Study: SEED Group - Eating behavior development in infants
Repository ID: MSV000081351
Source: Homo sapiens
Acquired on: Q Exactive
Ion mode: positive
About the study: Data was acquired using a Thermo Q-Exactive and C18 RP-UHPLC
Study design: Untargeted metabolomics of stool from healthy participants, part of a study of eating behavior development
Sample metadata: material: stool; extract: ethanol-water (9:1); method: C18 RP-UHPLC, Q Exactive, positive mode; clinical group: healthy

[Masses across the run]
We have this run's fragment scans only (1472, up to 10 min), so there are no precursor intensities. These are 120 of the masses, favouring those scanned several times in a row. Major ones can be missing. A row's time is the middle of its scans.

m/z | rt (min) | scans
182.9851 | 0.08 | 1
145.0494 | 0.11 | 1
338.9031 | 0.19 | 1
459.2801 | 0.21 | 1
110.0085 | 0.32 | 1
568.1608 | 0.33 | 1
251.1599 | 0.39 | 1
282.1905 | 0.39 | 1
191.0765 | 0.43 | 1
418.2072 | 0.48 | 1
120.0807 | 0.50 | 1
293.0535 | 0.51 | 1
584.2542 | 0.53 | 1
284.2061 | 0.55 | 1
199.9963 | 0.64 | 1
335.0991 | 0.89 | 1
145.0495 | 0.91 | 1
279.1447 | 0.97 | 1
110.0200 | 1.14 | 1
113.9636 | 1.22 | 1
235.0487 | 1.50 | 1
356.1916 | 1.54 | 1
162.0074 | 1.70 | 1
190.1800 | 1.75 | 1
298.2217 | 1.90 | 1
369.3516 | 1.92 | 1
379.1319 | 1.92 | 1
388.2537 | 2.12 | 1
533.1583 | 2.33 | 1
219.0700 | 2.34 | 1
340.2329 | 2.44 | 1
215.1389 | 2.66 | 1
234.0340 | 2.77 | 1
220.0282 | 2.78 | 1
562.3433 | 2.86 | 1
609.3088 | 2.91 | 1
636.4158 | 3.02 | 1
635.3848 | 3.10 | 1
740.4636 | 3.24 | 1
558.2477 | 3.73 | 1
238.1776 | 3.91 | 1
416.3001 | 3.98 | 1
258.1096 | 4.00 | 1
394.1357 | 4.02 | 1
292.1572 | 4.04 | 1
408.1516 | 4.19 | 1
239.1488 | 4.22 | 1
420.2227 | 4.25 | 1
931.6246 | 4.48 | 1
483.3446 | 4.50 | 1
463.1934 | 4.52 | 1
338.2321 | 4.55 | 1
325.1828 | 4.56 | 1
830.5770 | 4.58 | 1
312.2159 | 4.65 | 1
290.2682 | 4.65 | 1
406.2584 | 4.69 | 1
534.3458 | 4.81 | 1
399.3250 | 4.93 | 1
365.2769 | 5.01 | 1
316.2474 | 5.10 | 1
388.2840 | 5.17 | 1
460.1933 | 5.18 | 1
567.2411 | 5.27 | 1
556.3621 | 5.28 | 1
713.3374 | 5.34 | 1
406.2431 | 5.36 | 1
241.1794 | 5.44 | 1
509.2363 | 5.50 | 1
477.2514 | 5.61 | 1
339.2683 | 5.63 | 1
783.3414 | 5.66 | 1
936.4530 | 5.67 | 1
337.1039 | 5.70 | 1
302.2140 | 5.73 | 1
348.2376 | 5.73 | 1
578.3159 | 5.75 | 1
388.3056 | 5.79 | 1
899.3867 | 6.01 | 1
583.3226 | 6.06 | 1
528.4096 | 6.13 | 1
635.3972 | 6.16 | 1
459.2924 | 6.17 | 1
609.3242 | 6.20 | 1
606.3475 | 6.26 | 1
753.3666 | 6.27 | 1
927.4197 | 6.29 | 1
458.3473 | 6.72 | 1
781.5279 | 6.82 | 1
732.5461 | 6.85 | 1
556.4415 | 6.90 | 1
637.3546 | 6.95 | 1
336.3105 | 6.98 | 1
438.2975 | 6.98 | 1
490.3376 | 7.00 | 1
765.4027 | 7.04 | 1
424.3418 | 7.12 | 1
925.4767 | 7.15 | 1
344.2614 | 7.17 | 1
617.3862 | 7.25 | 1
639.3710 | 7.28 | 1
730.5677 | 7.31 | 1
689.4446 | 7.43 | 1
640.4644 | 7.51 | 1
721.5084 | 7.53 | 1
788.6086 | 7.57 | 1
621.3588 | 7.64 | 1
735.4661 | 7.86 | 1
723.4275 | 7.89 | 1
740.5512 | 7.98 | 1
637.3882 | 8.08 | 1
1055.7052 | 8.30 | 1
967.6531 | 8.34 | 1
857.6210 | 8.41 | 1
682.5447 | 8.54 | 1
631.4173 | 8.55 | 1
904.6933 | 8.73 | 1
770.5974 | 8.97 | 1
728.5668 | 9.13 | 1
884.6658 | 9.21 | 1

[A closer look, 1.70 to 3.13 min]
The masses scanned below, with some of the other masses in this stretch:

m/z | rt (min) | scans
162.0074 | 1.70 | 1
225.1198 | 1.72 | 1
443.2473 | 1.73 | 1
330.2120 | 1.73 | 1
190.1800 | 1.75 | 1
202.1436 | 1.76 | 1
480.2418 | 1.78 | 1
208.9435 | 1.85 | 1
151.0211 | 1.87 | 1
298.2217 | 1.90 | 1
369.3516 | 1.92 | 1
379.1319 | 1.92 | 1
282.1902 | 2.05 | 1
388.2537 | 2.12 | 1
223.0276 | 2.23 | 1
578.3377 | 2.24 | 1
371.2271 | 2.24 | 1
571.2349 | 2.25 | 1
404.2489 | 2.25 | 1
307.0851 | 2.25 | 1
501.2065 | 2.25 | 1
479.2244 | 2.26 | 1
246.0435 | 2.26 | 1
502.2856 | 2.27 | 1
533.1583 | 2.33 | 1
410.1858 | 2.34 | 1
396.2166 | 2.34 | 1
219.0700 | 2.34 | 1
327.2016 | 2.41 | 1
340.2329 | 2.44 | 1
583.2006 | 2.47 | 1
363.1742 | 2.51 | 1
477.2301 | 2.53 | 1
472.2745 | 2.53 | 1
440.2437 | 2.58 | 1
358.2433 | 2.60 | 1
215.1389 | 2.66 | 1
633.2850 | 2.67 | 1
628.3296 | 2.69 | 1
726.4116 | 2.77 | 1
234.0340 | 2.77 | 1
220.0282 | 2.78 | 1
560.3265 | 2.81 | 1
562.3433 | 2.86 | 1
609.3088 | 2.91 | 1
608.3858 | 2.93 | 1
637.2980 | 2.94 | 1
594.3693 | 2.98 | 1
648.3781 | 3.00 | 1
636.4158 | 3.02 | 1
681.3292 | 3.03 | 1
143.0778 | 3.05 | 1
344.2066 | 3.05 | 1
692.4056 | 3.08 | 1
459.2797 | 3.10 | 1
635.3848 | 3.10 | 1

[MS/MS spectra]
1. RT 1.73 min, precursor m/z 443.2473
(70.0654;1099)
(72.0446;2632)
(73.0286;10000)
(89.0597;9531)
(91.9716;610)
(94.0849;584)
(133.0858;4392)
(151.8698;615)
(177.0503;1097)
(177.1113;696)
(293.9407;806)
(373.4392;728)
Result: Fragments with one fitting formula: 89.0597 C4H9O2+, 73.0286 C3H5O2+, 72.0446 C3H6NO+, 70.0654 C4H8N+. Possible markers: 89.0597 (polyethylene glycol unit). No confident formula. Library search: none.

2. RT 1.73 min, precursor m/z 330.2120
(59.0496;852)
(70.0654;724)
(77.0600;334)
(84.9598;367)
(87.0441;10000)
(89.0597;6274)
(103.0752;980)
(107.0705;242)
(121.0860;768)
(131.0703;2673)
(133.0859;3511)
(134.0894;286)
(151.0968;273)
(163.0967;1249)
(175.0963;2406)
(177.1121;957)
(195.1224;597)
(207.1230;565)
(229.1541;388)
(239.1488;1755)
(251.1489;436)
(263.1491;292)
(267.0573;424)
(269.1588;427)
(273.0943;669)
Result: Likely formula C13H28O8 ([M+NH4]+, ion C13H32NO8+). Class: Organooxygen compounds.
Candidates for C13H28O8 [M+NH4]+, with the chance of each:
- 6% OCCOCCOCCOCCOCCOCC(O)CO
- 5% COC(O)COCCOCCOCCOCCOCCO
- 89% something else
Peaks:
- 269.1588: C11H25O7+ (C2H7NO lost)
- 251.1489: C11H23O6+
- 239.1488: C10H23O6+ (C3H9NO2 lost)
- 195.1224: C8H19O5+
- 177.1121: C8H17O4+
- 175.0963: C8H15O4+
- 163.0967: C7H15O4+
- 131.0703: C6H11O3+
- 121.0860: C5H13O3+
- 103.0752: C5H11O2+
- 89.0597: C4H9O2+
- 87.0441: C4H7O2+
- 59.0496: C3H7O+

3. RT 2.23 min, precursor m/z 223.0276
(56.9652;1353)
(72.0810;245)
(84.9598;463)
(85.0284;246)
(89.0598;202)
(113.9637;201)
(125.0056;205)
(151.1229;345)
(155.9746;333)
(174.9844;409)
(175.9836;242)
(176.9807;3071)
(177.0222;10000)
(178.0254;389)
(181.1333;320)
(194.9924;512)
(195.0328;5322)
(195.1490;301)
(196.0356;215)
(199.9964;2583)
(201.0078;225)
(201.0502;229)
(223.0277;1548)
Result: Reads as calcium adduct ion (CaC9H11O4+).

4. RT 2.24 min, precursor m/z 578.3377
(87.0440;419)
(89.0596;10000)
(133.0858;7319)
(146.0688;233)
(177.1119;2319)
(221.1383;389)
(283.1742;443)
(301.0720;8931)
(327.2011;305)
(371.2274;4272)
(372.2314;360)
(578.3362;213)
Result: Likely formula C28H44N6O7 ([M+H]+, ion C28H45N6O7+). The selected precursor is its M+1 isotope peak.

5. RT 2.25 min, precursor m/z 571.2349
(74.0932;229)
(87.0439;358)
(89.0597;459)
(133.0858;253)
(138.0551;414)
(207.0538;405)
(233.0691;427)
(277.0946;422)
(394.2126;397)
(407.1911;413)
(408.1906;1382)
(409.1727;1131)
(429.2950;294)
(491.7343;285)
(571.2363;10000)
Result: Ion formula C22H44KO14+; adduct and structure open. This ion alone may not settle the call.

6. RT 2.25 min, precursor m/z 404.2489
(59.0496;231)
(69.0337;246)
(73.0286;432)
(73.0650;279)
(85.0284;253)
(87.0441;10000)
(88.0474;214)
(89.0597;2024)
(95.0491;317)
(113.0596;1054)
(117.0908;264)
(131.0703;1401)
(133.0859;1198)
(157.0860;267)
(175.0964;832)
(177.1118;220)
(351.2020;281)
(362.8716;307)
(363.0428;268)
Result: Best ion formula, uncertain: C16H38NO10+. This ion alone may not settle the call.
Peaks:
- 175.0964: C8H15O4+
- 131.0703: C6H11O3+
- 113.0596: C6H9O2+
- 89.0597: C4H9O2+
- 87.0441: C4H7O2+
- 73.0286: C3H5O2+

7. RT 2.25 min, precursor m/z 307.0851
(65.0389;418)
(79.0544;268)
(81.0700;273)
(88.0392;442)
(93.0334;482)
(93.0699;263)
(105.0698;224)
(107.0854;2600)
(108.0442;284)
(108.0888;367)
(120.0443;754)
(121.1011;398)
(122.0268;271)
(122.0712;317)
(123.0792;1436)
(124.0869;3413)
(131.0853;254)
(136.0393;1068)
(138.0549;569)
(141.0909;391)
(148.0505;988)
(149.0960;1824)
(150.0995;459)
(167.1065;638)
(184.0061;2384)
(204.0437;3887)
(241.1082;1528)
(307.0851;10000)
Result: Likely Cc1cc(C)nc(NS(=O)(=O)c2ccc(NC=O)cc2)n1 (C13H14N4O3S, [M+H]+). Class: Benzene and substituted derivatives.
Candidates for C13H14N4O3S [M+H]+, with the chance of each:
- 70% Cc1cc(C)nc(NS(=O)(=O)c2ccc(NC=O)cc2)n1
- 30% something else
Peaks:
- 307.0851: C13H15N4O3S+ (precursor)
- 241.1082: C13H13N4O+ (H2O2S lost)
- 204.0437: C6H10N3O3S+
- 184.0061: C7H6NO3S+ (piece *S(=O)(=O)c1ccc(NC=O)cc1)
- 149.0960: C10H13O+
- 148.0505: C7H6N3O+
- 138.0549: C7H8NO2+
- 136.0393: C7H6NO2+
- 131.0853: C10H11+
- 124.0869: C6H10N3+ (piece *Nc1nc(C)cc(C)n1)
- 123.0792: C6H9N3+•
- 122.0712: C6H8N3+ (piece *Nc1nc(C)cc(C)n1)
- 122.0268: C3H8NO2S+
- 121.1011: C9H13+
- 120.0443: C7H6NO+ (piece *c1ccc(NC=O)cc1)
- 108.0442: C6H6NO+
- 107.0854: C8H11+
- 105.0698: C8H9+
- 93.0699: C7H9+
- 93.0334: C6H5O+
- 88.0392: C3H6NO2+
- 81.0700: C6H9+
- 79.0544: C6H7+
- 65.0389: C5H5+

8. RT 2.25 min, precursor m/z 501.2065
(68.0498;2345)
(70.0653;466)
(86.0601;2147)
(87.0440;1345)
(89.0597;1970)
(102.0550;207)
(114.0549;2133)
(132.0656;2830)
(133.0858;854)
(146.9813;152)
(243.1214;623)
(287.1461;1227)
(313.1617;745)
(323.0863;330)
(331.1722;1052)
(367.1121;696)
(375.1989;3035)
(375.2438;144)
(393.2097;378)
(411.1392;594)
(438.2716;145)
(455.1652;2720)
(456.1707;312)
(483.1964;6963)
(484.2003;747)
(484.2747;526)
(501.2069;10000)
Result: Likely formula C18H39O12P ([M+Na]+, ion C18H39NaO12P+). This ion alone may not settle the call.
Peaks:
- 501.2069: C18H39NaO12P+ (precursor)
- 483.1964: C18H37NaO11P+ (H2O lost)
- 455.1652: C16H33NaO11P+ (C2H6O lost)
- 411.1392: C14H29NaO10P+ (C4H10O2 lost)
- 393.2097: C16H34NaO9+
- 375.1989: C16H32NaO8+
- 367.1121: C12H25NaO9P+
- 331.1722: C14H28NaO7+
- 323.0863: C10H21NaO8P+
- 287.1461: C12H24NaO6+
- 89.0597: C4H9O2+
- 87.0440: C4H7O2+

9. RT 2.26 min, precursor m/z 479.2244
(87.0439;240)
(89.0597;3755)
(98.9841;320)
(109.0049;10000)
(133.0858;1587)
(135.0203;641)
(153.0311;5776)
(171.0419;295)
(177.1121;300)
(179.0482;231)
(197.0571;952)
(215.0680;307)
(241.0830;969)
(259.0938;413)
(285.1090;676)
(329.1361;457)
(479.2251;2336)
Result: Appears at about the same time as scan 8, and together they fit one molecule, C18H39O12P, as [M+Na]+ there and [M+H]+ here. The ion is then C18H40O12P+.
Candidates for C18H39O12P [M+H]+, with the chance of each:
- 16% O=P(O)(O)CCOCCOCCOCCOCCOCCOCCOCCOCCO (in silico)
- 10% tris[2-[2-(2-hydroxyethoxy)ethoxy]ethyl] phosphite, OCCOCCOCCOP(OCCOCCOCCO)OCCOCCOCCO
- 74% something else
Peaks:
- 479.2251: C18H40O12P+ (precursor)
- 329.1361: C12H26O8P+
- 285.1090: C10H22O7P+
- 259.0938: C8H20O7P+
- 241.0830: C8H18O6P+
- 197.0571: C6H14O5P+
- 153.0311: C4H10O4P+
- 135.0203: C4H8O3P+
- 109.0049: C2H6O3P+
- 89.0597: C4H9O2+

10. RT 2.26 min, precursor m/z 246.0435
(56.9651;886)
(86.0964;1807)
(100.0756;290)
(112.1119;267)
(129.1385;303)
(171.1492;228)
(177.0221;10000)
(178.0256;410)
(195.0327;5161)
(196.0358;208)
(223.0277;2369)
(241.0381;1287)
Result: Reads as calcium adduct ion (CaC11H12NO3+).

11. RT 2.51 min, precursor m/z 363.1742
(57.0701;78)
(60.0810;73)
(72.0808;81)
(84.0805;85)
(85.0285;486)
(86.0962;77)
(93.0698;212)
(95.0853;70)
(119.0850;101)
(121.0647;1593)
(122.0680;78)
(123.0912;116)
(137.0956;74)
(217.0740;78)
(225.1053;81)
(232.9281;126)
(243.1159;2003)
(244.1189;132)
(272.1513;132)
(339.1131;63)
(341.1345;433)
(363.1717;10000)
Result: Fragments with one fitting formula: 123.0912 C7H11N2+, 121.0647 C8H9O+, 119.0850 C9H11+, 93.0698 C7H9+, 85.0285 C4H5O2+. Possible markers: 85.0285 (the acylcarnitine marker). Formula candidates: C19H27N2O3S+ 0.10. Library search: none.

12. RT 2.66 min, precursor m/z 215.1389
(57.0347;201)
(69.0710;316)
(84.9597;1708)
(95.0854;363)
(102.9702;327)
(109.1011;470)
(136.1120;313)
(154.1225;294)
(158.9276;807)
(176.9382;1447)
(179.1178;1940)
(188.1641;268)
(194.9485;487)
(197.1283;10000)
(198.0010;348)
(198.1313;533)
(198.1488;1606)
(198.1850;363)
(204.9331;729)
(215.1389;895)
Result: [M+H]+ of C10H18N2O3: Dethiobiotin, CC1NC(=O)NC1CCCCCC(=O)O.
Candidates for C10H18N2O3 [M+H]+, with the chance of each:
- 100% Dethiobiotin, CC1NC(=O)NC1CCCCCC(=O)O
- 0% something else
Peaks:
- 215.1389: C10H19N2O3+ (precursor)
- 197.1283: C10H17N2O2+ (H2O lost)
- 179.1178: C10H15N2O+ (2 H2O lost)
- 109.1011: C8H13+

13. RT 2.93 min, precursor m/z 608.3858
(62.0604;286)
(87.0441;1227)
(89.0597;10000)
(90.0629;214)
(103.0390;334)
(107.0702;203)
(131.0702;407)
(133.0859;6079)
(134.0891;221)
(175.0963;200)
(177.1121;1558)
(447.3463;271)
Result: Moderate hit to HO-PEG13-OH, OCCOCCOCCOCCOCCOCCOCCOCCOCCOCCOCCOCCOCCO; C26H54O14 as [M+NH4]+. The formula is firmer than the structure.
Peaks:
- 177.1121: C8H17O4+
- 89.0597: C4H9O2+
- 87.0441: C4H7O2+

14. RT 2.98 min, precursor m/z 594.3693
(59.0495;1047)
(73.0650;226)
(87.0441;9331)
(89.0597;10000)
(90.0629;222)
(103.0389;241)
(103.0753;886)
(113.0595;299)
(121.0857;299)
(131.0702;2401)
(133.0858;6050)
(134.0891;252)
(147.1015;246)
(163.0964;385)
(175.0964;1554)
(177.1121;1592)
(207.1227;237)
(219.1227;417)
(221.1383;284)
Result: Likely formula C25H52O14 ([M+NH4]+, ion C25H56NO14+).
Peaks:
- 219.1227: C10H19O5+
- 177.1121: C8H17O4+
- 175.0964: C8H15O4+
- 131.0702: C6H11O3+
- 103.0753: C5H11O2+
- 89.0597: C4H9O2+
- 87.0441: C4H7O2+
- 59.0495: C3H7O+

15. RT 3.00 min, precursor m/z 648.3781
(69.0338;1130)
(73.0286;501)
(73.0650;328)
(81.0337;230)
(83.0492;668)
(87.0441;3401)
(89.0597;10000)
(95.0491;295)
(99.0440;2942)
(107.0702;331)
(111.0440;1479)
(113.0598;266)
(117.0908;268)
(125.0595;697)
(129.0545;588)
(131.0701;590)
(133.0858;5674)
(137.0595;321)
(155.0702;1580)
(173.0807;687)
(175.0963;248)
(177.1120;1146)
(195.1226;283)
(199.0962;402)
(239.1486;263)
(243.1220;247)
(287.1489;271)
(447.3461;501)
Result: Likely formula C28H54O15 ([M+NH4]+, ion C28H58NO15+).
Candidates for C28H54O15 [M+NH4]+, with the chance of each:
- 14% OCCOCCOCCOCCOCCOCCOC1COC2C(OCCOCCOCCOCCOCCO)COC12 (in silico)
- 86% something else
Peaks:
- 199.0962: C10H15O4+
- 177.1120: C8H17O4+
- 173.0807: C8H13O4+
- 155.0702: C8H11O3+
- 131.0701: C6H11O3+
- 129.0545: C6H9O3+
- 125.0595: C7H9O2+
- 111.0440: C6H7O2+
- 99.0440: C5H7O2+
- 89.0597: C4H9O2+
- 87.0441: C4H7O2+
- 83.0492: C5H7O+
- 73.0286: C3H5O2+
- 69.0338: C4H5O+

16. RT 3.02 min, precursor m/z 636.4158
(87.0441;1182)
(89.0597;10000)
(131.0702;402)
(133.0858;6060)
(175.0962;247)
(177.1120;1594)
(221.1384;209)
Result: Likely formula C28H58O14 ([M+NH4]+, ion C28H62NO14+). Class: Organooxygen compounds.
Candidates for C28H58O14 [M+NH4]+, with the chance of each:
- 19% CCOCCOCCOCCOCCOCCOCCOCCOCCOCCOCCOCCOCCOCCO
- 13% OCCOCCOCCOCCOCCOCCOCCCCOCCOCCOCCOCCOCCOCCO (in silico)
- 68% something else
Peaks:
- 177.1120: C8H17O4+
- 131.0702: C6H11O3+
- 89.0597: C4H9O2+
- 87.0441: C4H7O2+

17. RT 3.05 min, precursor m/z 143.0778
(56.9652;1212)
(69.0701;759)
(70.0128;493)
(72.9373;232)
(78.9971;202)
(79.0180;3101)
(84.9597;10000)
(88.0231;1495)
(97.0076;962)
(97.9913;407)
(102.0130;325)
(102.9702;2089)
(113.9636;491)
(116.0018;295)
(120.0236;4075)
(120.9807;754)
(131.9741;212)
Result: Fragments with one fitting formula: 69.0701 C5H9+. No confident formula. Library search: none.

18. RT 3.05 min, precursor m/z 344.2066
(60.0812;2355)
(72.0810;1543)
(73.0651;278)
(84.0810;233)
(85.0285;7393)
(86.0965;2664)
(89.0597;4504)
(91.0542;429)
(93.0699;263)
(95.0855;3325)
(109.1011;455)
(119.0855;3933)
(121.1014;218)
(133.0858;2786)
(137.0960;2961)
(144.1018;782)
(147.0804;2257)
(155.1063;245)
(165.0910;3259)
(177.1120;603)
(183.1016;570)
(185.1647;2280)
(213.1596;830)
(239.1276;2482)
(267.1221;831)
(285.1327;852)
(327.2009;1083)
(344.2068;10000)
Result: CAR 10:2;O2, C17H29NO6, [M+H]+; acylcarnitine by its class-specific fragments.
Peaks:
- 344.2068: C17H30NO6+ (precursor)
- 285.1327: C14H21O6+ (C3H9N lost)
- 267.1221: C14H19O5+
- 239.1276: C13H19O4+
- 183.1016: C10H15O3+
- 177.1120: C8H17O4+
- 165.0910: C10H13O2+
- 147.0804: C10H11O+
- 144.1018: C7H14NO2+
- 137.0960: C9H13O+
- 119.0855: C9H11+
- 109.1011: C8H13+
- 95.0855: C7H11+
- 91.0542: C7H7+
- 89.0597: C4H9O2+
- 86.0965: C5H12N+
- 85.0285: C4H5O2+
- 72.0810: C4H10N+
- 60.0812: C3H10N+

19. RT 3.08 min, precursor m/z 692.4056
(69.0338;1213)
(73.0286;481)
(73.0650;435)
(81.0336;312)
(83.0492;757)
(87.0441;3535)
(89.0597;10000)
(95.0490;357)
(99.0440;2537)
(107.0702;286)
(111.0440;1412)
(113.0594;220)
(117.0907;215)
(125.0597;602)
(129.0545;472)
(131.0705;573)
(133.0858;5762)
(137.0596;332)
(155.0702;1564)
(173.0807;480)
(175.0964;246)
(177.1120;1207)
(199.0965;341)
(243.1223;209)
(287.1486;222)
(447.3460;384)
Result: Likely formula C30H58O16 ([M+NH4]+, ion C30H62NO16+).
Peaks:
- 177.1120: C8H17O4+
- 173.0807: C8H13O4+
- 155.0702: C8H11O3+
- 131.0705: C6H11O3+
- 129.0545: C6H9O3+
- 125.0597: C7H9O2+
- 111.0440: C6H7O2+
- 99.0440: C5H7O2+
- 89.0597: C4H9O2+
- 87.0441: C4H7O2+
- 83.0492: C5H7O+
- 73.0650: C4H9O+
- 73.0286: C3H5O2+
- 69.0338: C4H5O+

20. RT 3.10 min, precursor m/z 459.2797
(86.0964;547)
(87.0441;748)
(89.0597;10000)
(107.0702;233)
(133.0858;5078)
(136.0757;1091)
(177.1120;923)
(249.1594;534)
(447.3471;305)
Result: [M+H]+ of C20H42O11: decaethylene glycol, OCCOCCOCCOCCOCCOCCOCCOCCOCCOCCO. Class: Organooxygen compounds.
Candidates for C20H42O11 [M+H]+, with the chance of each:
- 90% decaethylene glycol, OCCOCCOCCOCCOCCOCCOCCOCCOCCOCCO
- 10% something else
Peaks:
- 177.1120: C8H17O4+ (piece *CCOCCOCCOCCO)
- 89.0597: C4H9O2+ (piece *CCOCCO)
- 87.0441: C4H7O2+

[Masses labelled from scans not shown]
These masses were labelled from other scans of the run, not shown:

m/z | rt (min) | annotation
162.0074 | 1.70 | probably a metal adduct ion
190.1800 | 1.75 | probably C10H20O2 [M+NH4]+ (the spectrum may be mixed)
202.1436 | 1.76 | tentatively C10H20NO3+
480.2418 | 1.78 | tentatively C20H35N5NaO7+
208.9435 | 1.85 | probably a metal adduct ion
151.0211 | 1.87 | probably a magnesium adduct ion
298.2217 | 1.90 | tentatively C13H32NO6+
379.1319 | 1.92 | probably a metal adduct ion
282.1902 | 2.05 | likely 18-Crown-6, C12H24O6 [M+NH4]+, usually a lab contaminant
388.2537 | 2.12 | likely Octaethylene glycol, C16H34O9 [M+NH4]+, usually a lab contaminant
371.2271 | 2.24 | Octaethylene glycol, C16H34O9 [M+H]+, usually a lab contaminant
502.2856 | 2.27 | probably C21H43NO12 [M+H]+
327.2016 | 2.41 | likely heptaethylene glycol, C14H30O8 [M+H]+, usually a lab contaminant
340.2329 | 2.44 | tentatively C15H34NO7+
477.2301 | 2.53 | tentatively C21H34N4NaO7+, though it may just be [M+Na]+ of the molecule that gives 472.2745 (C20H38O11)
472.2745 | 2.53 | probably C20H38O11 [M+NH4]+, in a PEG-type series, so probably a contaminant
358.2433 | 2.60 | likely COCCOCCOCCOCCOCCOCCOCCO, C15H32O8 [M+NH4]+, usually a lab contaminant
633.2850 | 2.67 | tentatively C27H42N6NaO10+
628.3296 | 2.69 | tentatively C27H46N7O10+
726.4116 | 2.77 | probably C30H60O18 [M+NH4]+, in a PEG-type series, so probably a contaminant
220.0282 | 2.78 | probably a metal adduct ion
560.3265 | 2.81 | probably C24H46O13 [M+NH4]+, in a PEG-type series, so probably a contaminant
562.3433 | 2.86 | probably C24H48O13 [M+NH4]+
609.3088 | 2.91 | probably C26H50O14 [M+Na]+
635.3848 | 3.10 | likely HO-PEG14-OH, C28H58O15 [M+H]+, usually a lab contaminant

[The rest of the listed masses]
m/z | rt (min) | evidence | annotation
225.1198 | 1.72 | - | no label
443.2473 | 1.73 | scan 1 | no label
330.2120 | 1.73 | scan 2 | probably C13H28O8 [M+NH4]+
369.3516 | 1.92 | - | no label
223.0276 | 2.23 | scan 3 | probably a calcium adduct ion
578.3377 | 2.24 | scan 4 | perhaps an isotope peak of C28H45N6O7+
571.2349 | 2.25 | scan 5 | probably C22H44KO14+
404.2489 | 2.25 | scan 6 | tentatively C16H38NO10+
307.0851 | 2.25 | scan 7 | likely Cc1cc(C)nc(NS(=O)(=O)c2ccc(NC=O)cc2)n1, C13H14N4O3S [M+H]+
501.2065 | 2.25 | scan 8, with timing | probably [M+Na]+ of the molecule that gives 479.2244 (C18H39O12P)
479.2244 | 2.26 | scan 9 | probably C18H39O12P [M+H]+
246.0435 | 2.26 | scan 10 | probably a calcium adduct ion
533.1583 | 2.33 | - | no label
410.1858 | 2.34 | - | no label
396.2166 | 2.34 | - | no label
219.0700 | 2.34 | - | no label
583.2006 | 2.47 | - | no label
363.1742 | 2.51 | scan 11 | no label
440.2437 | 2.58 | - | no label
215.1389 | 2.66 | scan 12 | Dethiobiotin, C10H18N2O3 [M+H]+
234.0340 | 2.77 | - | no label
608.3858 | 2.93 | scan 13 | tentatively HO-PEG13-OH or an isomer, C26H54O14 [M+NH4]+, usually a lab contaminant
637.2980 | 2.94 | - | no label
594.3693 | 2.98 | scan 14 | probably C25H52O14 [M+NH4]+
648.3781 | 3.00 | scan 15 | probably C28H54O15 [M+NH4]+, in a PEG-type series, so probably a contaminant
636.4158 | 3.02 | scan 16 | probably C28H58O14 [M+NH4]+, in a PEG-type series, so probably a contaminant
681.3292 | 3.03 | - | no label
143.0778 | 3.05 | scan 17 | no label
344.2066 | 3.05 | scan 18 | CAR 10:2;O2, C17H29NO6 [M+H]+
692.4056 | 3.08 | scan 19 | probably C30H58O16 [M+NH4]+, in a PEG-type series, so probably a contaminant
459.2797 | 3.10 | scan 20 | decaethylene glycol, C20H42O11 [M+H]+, usually a lab contaminant

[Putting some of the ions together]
- At 2.26 min, 2 masses probably come from one molecule, C18H39O12P: 479.2244 [M+H]+ and 501.2065 [M+Na]+.